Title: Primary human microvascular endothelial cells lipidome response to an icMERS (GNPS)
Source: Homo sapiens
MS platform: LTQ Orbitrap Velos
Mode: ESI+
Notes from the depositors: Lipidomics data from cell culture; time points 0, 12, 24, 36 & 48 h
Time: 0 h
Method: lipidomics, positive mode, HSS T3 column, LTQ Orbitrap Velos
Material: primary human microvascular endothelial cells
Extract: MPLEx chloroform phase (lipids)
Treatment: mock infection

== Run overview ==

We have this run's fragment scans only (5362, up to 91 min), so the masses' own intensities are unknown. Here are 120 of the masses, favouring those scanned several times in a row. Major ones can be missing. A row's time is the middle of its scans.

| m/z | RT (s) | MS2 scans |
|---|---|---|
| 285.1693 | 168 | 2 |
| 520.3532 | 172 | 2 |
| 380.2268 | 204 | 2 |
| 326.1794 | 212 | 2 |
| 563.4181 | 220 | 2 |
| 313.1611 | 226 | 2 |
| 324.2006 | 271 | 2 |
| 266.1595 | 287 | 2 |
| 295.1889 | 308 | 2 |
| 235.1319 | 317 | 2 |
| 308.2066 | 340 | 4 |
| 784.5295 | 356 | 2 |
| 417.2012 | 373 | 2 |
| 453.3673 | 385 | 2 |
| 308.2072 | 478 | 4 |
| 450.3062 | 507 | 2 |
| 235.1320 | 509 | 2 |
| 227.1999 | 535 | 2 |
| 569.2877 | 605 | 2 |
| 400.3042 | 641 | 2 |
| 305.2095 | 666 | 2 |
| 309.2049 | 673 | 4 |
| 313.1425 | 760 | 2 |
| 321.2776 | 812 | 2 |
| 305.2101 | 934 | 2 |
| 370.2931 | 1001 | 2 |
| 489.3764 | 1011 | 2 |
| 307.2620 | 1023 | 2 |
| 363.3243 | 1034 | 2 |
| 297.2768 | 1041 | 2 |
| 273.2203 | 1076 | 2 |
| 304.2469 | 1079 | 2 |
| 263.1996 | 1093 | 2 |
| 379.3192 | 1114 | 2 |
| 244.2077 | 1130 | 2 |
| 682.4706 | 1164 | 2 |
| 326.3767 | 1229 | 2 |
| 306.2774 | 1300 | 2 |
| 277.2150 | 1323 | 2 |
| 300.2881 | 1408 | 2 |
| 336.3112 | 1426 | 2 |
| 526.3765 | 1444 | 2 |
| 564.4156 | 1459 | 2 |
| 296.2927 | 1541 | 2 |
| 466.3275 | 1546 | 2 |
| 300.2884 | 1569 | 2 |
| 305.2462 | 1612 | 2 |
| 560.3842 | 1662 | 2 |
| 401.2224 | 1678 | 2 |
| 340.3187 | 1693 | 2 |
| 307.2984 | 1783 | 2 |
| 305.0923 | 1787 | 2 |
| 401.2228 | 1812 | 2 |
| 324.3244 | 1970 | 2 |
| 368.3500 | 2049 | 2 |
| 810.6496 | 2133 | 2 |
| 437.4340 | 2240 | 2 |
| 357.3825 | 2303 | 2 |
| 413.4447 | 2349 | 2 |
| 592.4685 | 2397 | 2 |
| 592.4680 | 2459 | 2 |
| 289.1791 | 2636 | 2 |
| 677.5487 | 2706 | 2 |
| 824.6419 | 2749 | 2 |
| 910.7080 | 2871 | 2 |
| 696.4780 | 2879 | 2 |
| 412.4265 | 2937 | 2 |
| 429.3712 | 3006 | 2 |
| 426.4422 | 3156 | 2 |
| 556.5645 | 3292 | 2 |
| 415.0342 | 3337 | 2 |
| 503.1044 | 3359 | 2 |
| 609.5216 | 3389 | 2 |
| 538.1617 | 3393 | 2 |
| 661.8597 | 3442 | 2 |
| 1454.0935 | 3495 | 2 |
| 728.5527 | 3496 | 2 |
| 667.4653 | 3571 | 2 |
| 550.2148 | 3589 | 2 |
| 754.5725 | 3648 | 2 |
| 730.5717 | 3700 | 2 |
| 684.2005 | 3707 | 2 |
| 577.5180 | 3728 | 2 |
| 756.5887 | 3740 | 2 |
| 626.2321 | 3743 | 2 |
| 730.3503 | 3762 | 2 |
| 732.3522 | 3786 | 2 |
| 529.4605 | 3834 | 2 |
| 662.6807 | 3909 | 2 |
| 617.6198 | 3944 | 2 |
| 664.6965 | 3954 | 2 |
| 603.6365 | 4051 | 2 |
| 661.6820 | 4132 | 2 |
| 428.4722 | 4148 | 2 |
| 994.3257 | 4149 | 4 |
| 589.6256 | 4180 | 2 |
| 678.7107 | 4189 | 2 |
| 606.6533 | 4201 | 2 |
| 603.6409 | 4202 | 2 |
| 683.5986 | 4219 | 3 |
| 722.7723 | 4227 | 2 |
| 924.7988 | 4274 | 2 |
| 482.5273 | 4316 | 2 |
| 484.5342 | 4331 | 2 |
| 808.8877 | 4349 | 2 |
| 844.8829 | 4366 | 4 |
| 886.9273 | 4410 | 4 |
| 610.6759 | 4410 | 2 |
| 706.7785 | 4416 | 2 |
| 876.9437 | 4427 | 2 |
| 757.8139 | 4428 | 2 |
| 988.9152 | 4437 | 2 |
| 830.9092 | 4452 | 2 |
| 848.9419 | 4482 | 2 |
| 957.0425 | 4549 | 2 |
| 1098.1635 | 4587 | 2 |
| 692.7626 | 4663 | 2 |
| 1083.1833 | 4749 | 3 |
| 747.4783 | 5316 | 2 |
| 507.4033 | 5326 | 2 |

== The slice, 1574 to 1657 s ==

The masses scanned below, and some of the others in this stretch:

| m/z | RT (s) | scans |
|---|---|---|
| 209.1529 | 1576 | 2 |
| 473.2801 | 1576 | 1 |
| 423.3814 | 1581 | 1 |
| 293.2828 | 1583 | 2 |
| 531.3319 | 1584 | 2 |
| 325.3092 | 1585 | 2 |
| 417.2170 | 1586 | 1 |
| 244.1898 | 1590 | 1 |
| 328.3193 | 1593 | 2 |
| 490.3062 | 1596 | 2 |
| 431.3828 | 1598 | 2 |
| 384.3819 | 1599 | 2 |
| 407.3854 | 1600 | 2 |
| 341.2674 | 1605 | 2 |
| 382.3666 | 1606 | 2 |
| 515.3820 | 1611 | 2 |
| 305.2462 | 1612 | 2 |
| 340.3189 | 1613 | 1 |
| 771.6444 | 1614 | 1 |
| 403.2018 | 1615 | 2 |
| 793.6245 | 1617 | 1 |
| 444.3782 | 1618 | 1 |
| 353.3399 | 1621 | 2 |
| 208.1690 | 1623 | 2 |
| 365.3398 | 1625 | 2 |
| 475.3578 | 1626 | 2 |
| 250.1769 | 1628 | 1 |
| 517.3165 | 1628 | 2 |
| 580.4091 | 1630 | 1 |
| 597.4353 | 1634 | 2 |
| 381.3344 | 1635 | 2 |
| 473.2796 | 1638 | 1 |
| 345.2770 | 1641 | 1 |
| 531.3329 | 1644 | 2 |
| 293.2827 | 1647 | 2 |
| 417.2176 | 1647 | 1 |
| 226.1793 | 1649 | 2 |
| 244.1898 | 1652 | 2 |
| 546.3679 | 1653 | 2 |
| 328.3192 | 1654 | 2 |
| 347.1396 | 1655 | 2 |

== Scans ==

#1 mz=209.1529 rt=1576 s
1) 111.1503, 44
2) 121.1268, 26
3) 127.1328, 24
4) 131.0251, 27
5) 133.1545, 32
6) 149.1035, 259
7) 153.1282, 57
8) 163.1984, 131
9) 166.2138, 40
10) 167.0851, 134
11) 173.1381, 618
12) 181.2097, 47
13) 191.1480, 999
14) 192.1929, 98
Ion formula C13H21O2+; adduct and structure open. A better scan would help confirm this. Much of the strong signal is not assigned to this ion.

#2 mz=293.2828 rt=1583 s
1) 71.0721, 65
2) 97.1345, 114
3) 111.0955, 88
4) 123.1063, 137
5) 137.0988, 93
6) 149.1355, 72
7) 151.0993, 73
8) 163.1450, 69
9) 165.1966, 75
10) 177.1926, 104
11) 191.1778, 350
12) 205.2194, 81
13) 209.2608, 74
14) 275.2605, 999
Ion formula C20H37O+; adduct and structure open. A better scan would help confirm this. Much of the strong signal is not assigned to this ion.

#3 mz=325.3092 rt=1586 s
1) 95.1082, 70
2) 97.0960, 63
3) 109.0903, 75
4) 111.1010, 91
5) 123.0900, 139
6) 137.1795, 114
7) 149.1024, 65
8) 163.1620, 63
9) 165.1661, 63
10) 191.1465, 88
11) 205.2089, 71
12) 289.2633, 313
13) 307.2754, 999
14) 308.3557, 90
Ion formula C21H41O2+; adduct and structure open. A better scan would help confirm this. Much of the strong signal is not assigned to this ion.

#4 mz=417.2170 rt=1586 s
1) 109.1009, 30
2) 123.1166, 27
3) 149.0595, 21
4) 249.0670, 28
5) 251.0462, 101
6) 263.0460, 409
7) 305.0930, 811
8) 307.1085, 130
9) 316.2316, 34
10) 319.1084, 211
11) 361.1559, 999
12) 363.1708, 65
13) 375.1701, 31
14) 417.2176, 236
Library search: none. Formula candidates: C24H34O4P+, score 0.36. Precursor loses C4H8 to 361.1559.

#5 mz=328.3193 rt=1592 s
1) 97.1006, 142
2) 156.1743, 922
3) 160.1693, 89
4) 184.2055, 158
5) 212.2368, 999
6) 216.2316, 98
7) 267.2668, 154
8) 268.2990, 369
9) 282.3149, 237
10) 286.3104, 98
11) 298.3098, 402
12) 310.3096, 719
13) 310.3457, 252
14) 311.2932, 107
Likely NAE 18:0, CCCCCCCCCCCCCCCCCC(=O)NCCO or a close isomer (C20H41NO2, [M+H]+).
Peak formulas, by exact mass:
  97.1006 = C7H13+
  156.1743 = C10H22N+ (loss of C10H20O2)
  160.1693 = C9H22NO+ (loss of C11H20O)
  184.2055 = C12H26N+ (loss of C8H16O2)
  212.2368 = C14H30N+ (loss of C6H12O2)
  216.2316 = C13H30NO+ (loss of C7H12O)
  267.2668 = C18H35O+ (loss of C2H7NO)
  268.2990 = C18H38N+ (loss of C2H4O2)
  282.3149 = C19H40N+ (loss of CH2O2)
  286.3104 = C18H40NO+ (loss of C2H2O)
  298.3098 = C19H40NO+ (loss of CH2O)
  310.3096 = C20H40NO+ (loss of H2O)
  311.2932 = C20H39O2+ (loss of NH3)
Chance of each structure for C20H41NO2 [M+H]+:
  33% NAE 18:0, CCCCCCCCCCCCCCCCCC(=O)NCCO
  67% none of these

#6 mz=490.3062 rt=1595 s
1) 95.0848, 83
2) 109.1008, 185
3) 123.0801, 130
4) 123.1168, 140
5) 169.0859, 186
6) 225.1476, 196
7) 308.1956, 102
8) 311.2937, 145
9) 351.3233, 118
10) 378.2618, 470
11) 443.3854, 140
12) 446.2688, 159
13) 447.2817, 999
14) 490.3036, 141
Tentative composition C28H45NO4P+. Another ion of the same compound would help confirm this.

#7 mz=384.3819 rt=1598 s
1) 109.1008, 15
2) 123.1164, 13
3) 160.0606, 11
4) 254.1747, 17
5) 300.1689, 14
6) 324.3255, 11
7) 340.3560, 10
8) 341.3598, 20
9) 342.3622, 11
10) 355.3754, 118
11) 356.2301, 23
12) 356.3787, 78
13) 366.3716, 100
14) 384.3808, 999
Tentative composition C24H50NO2+.

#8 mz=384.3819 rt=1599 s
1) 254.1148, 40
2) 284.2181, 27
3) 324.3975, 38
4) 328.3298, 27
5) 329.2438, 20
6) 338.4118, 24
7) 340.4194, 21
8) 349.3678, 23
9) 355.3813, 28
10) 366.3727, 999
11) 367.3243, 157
Tentative composition C24H50NO2+. Another ion of the same compound would help confirm this.
Peak formulas, by exact mass:
  366.3727 = C24H48NO+ (loss of H2O)

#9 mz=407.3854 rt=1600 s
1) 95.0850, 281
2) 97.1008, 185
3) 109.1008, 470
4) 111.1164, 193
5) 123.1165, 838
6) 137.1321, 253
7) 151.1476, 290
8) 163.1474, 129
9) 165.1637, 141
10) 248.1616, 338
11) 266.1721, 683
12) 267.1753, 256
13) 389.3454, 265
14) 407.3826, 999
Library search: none. No formula scored well. Small ions: 165.1637 C12H21+, 163.1474 C12H19+, 151.1476 C11H19+, 137.1321 C10H17+, 123.1165 C9H15+, 111.1164 C8H15+, 109.1008 C8H13+, 97.1008 C7H13+, 95.0850 C7H11+.

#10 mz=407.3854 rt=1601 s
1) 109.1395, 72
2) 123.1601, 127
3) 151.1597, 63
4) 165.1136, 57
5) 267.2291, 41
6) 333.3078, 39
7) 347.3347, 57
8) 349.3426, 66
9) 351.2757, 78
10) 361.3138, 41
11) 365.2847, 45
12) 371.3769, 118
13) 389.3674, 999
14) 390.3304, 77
Tentative composition C27H51O2+. A better scan would help confirm this. Much of the strong signal is not assigned to this ion.

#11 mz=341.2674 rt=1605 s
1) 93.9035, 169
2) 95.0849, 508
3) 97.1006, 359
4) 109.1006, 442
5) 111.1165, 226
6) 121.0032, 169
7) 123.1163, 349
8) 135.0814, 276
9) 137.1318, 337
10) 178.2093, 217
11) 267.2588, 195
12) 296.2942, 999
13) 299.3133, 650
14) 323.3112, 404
Tentative composition C20H37O4+. Another ion of the same compound would help confirm this.

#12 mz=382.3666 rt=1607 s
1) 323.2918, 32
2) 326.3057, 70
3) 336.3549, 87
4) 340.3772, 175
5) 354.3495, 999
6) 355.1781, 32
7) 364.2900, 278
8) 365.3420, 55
Ion formula C24H48NO2+; adduct and structure open. A better scan would help confirm this.
Peak formulas, by exact mass:
  326.3057 = C20H40NO2+ (loss of C4H8)
  365.3420 = C24H45O2+ (loss of NH3)

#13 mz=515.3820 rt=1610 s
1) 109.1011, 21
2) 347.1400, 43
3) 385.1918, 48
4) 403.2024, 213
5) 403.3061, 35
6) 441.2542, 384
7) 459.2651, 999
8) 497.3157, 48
Tentative composition C31H51N2O4+. A better scan would help confirm this. Much of the strong signal is not assigned to this ion.

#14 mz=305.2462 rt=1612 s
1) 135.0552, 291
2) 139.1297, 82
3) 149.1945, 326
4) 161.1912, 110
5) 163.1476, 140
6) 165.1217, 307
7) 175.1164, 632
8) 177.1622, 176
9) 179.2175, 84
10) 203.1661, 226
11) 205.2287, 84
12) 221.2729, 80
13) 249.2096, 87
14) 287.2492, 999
Ion formula C20H33O2+; adduct and structure open. A better scan would help confirm this. Much of the strong signal is not assigned to this ion.

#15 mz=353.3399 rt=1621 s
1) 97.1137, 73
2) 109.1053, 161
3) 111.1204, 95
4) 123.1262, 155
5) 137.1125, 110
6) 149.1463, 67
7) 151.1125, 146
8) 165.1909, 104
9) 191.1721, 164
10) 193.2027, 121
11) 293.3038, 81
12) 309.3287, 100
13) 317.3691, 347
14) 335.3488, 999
Ion formula C23H45O2+; adduct and structure open. A better scan would help confirm this. Much of the strong signal is not assigned to this ion.

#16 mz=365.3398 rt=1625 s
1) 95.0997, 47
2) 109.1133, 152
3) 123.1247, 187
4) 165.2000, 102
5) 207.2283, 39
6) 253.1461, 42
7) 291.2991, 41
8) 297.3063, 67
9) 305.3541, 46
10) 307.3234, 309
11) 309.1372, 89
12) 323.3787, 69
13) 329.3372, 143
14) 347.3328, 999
Ion formula C24H45O2+; adduct and structure open. A better scan would help confirm this.

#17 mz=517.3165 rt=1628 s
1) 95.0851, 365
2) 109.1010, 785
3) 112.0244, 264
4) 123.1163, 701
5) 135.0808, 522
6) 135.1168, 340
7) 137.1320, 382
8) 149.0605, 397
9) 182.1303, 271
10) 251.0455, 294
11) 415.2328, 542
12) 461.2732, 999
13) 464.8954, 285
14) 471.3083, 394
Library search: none. No formula scored well. Small ions: 137.1320 C10H17+, 135.1168 C10H15+, 135.0808 C9H11O+, 123.1163 C9H15+, 109.1010 C8H13+, 95.0851 C7H11+.

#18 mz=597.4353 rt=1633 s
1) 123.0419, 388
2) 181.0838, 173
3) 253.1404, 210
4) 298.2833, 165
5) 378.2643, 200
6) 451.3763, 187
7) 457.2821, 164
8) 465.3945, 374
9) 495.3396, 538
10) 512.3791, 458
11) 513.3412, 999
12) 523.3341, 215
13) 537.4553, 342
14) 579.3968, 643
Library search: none. No formula scored well. Precursor loses C5H8O4 to 465.3945, C6H10O4 to 451.3763.

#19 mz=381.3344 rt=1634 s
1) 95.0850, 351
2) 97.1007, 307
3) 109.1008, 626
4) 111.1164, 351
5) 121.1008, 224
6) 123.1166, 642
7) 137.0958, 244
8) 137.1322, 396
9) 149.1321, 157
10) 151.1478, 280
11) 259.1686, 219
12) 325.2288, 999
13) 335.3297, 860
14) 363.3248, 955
Ion formula C24H45O3+; adduct and structure open.
Peak formulas, by exact mass:
  95.0850 = C7H11+
  97.1007 = C7H13+
  109.1008 = C8H13+
  111.1164 = C8H15+
  121.1008 = C9H13+
  123.1166 = C9H15+
  137.0958 = C9H13O+
  137.1322 = C10H17+
  149.1321 = C11H17+
  151.1478 = C11H19+
  335.3297 = C23H43O+ (loss of CH2O2)
  363.3248 = C24H43O2+ (loss of H2O)

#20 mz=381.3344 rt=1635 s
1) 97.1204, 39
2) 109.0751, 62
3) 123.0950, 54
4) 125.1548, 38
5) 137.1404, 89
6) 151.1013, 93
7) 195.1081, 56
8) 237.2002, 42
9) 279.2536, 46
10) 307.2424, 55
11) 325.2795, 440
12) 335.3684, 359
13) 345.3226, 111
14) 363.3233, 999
Ion formula C24H45O3+; adduct and structure open. A better scan would help confirm this.
Peak formulas, by exact mass:
  363.3233 = C24H43O2+ (loss of H2O)

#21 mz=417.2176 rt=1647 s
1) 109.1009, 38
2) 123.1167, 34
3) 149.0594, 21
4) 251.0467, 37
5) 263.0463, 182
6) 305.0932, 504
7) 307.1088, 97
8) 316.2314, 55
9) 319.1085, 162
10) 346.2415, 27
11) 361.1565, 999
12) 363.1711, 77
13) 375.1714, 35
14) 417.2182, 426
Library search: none. Formula candidates: C24H34O4P+, score 0.37. Precursor loses C4H8 to 361.1565.

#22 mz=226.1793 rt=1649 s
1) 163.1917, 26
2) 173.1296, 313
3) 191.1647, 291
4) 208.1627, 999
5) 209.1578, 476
Ion formula C13H24NO2+; adduct and structure open. A better scan would help confirm this. Much of the strong signal is not assigned to this ion.

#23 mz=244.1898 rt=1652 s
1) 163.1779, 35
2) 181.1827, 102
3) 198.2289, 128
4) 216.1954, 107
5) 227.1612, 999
Ion formula C13H26NO3+; adduct and structure open.

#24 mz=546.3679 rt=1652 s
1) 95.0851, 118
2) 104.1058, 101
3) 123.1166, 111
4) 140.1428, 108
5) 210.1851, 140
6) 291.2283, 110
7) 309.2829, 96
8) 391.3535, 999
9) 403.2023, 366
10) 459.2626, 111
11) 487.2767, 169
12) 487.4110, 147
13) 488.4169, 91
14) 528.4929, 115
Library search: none. No formula scored well. Small ions: 140.1428 C9H18N+, 123.1166 C9H15+, 95.0851 C7H11+.

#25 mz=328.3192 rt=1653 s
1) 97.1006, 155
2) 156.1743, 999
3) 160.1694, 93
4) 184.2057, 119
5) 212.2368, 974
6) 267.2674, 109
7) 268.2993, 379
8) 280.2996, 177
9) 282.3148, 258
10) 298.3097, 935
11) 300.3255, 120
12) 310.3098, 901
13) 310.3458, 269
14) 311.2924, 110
Likely NAE 18:0, CCCCCCCCCCCCCCCCCC(=O)NCCO or a close isomer (C20H41NO2, [M+H]+).
Peak formulas, by exact mass:
  97.1006 = C7H13+
  156.1743 = C10H22N+ (loss of C10H20O2)
  160.1694 = C9H22NO+ (loss of C11H20O)
  184.2057 = C12H26N+ (loss of C8H16O2)
  212.2368 = C14H30N+ (loss of C6H12O2)
  267.2674 = C18H35O+ (loss of C2H7NO)
  268.2993 = C18H38N+ (loss of C2H4O2)
  280.2996 = C19H38N+ (loss of CH4O2)
  282.3148 = C19H40N+ (loss of CH2O2)
  298.3097 = C19H40NO+ (loss of CH2O)
  300.3255 = C19H42NO+ (loss of CO)
  310.3098 = C20H40NO+ (loss of H2O)
  311.2924 = C20H39O2+ (loss of NH3)
Chance of each structure for C20H41NO2 [M+H]+:
  34% NAE 18:0, CCCCCCCCCCCCCCCCCC(=O)NCCO
  66% none of these

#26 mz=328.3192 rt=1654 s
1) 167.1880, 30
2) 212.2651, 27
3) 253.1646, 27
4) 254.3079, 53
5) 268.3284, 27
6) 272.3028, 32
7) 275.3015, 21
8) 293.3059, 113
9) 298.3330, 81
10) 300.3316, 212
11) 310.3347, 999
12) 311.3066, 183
Ion formula C20H42NO2+; adduct and structure open. A better scan would help confirm this. Much of the strong signal is not assigned to this ion.

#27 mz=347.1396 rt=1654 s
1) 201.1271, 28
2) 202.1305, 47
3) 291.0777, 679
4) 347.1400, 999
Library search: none. Formula candidates: C18H23N2O3S+, score 0.13. Precursor loses C4H8 to 291.0777.

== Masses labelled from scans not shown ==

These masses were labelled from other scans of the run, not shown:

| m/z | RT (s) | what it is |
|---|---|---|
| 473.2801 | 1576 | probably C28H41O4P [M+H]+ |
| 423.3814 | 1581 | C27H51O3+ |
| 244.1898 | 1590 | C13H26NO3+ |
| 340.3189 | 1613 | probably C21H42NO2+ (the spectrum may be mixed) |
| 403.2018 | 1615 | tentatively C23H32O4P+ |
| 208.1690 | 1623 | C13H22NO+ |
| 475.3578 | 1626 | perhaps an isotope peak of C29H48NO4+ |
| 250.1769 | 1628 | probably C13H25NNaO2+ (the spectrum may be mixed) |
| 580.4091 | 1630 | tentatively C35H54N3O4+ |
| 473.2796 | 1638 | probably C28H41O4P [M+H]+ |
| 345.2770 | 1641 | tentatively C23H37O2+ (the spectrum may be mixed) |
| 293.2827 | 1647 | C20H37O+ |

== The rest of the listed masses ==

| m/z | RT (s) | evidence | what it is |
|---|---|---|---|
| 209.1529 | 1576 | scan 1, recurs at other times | probably C13H21O2+ (the spectrum may be mixed) (perhaps background, or a peak's tail) |
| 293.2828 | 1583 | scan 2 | probably C20H37O+ (the spectrum may be mixed) |
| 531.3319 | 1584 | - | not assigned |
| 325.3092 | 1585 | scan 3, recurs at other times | probably C21H41O2+ (the spectrum may be mixed) (perhaps background, or a peak's tail) |
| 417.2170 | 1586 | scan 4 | not assigned |
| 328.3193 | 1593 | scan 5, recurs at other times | likely NAE 18:0 or an isomer, C20H41NO2 [M+H]+ (perhaps background, or a peak's tail) |
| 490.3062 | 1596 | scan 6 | tentatively C28H45NO4P+ |
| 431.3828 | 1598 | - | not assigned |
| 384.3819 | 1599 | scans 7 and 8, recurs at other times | tentatively C24H50NO2+ (perhaps background, or a peak's tail) |
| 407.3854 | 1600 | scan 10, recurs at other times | tentatively C27H51O2+ (the spectrum may be mixed) (perhaps background, or a peak's tail) |
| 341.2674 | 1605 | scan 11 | tentatively C20H37O4+ |
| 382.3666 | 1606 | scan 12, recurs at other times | probably C24H48NO2+ (perhaps background, or a peak's tail) |
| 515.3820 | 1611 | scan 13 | tentatively C31H51N2O4+ (the spectrum may be mixed) |
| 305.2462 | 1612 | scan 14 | probably C20H33O2+ (the spectrum may be mixed) |
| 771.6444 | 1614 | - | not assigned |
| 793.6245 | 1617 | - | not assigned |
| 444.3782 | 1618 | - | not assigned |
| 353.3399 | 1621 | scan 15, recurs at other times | probably C23H45O2+ (the spectrum may be mixed) (perhaps background, or a peak's tail) |
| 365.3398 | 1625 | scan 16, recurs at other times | probably C24H45O2+ (perhaps background, or a peak's tail) |
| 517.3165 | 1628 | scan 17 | not assigned |
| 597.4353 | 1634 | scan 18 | not assigned |
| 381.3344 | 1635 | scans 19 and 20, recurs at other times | C24H45O3+ (perhaps background, or a peak's tail) |
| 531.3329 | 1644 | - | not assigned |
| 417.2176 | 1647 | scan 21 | not assigned |
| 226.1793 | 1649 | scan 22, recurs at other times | probably C13H24NO2+ (the spectrum may be mixed) (perhaps background, or a peak's tail) |
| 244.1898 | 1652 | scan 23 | probably C13H26NO3+ |
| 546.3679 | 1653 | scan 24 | not assigned |
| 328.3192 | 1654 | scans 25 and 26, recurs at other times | likely NAE 18:0 or an isomer, C20H41NO2 [M+H]+ (perhaps background, or a peak's tail) |
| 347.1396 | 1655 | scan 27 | not assigned |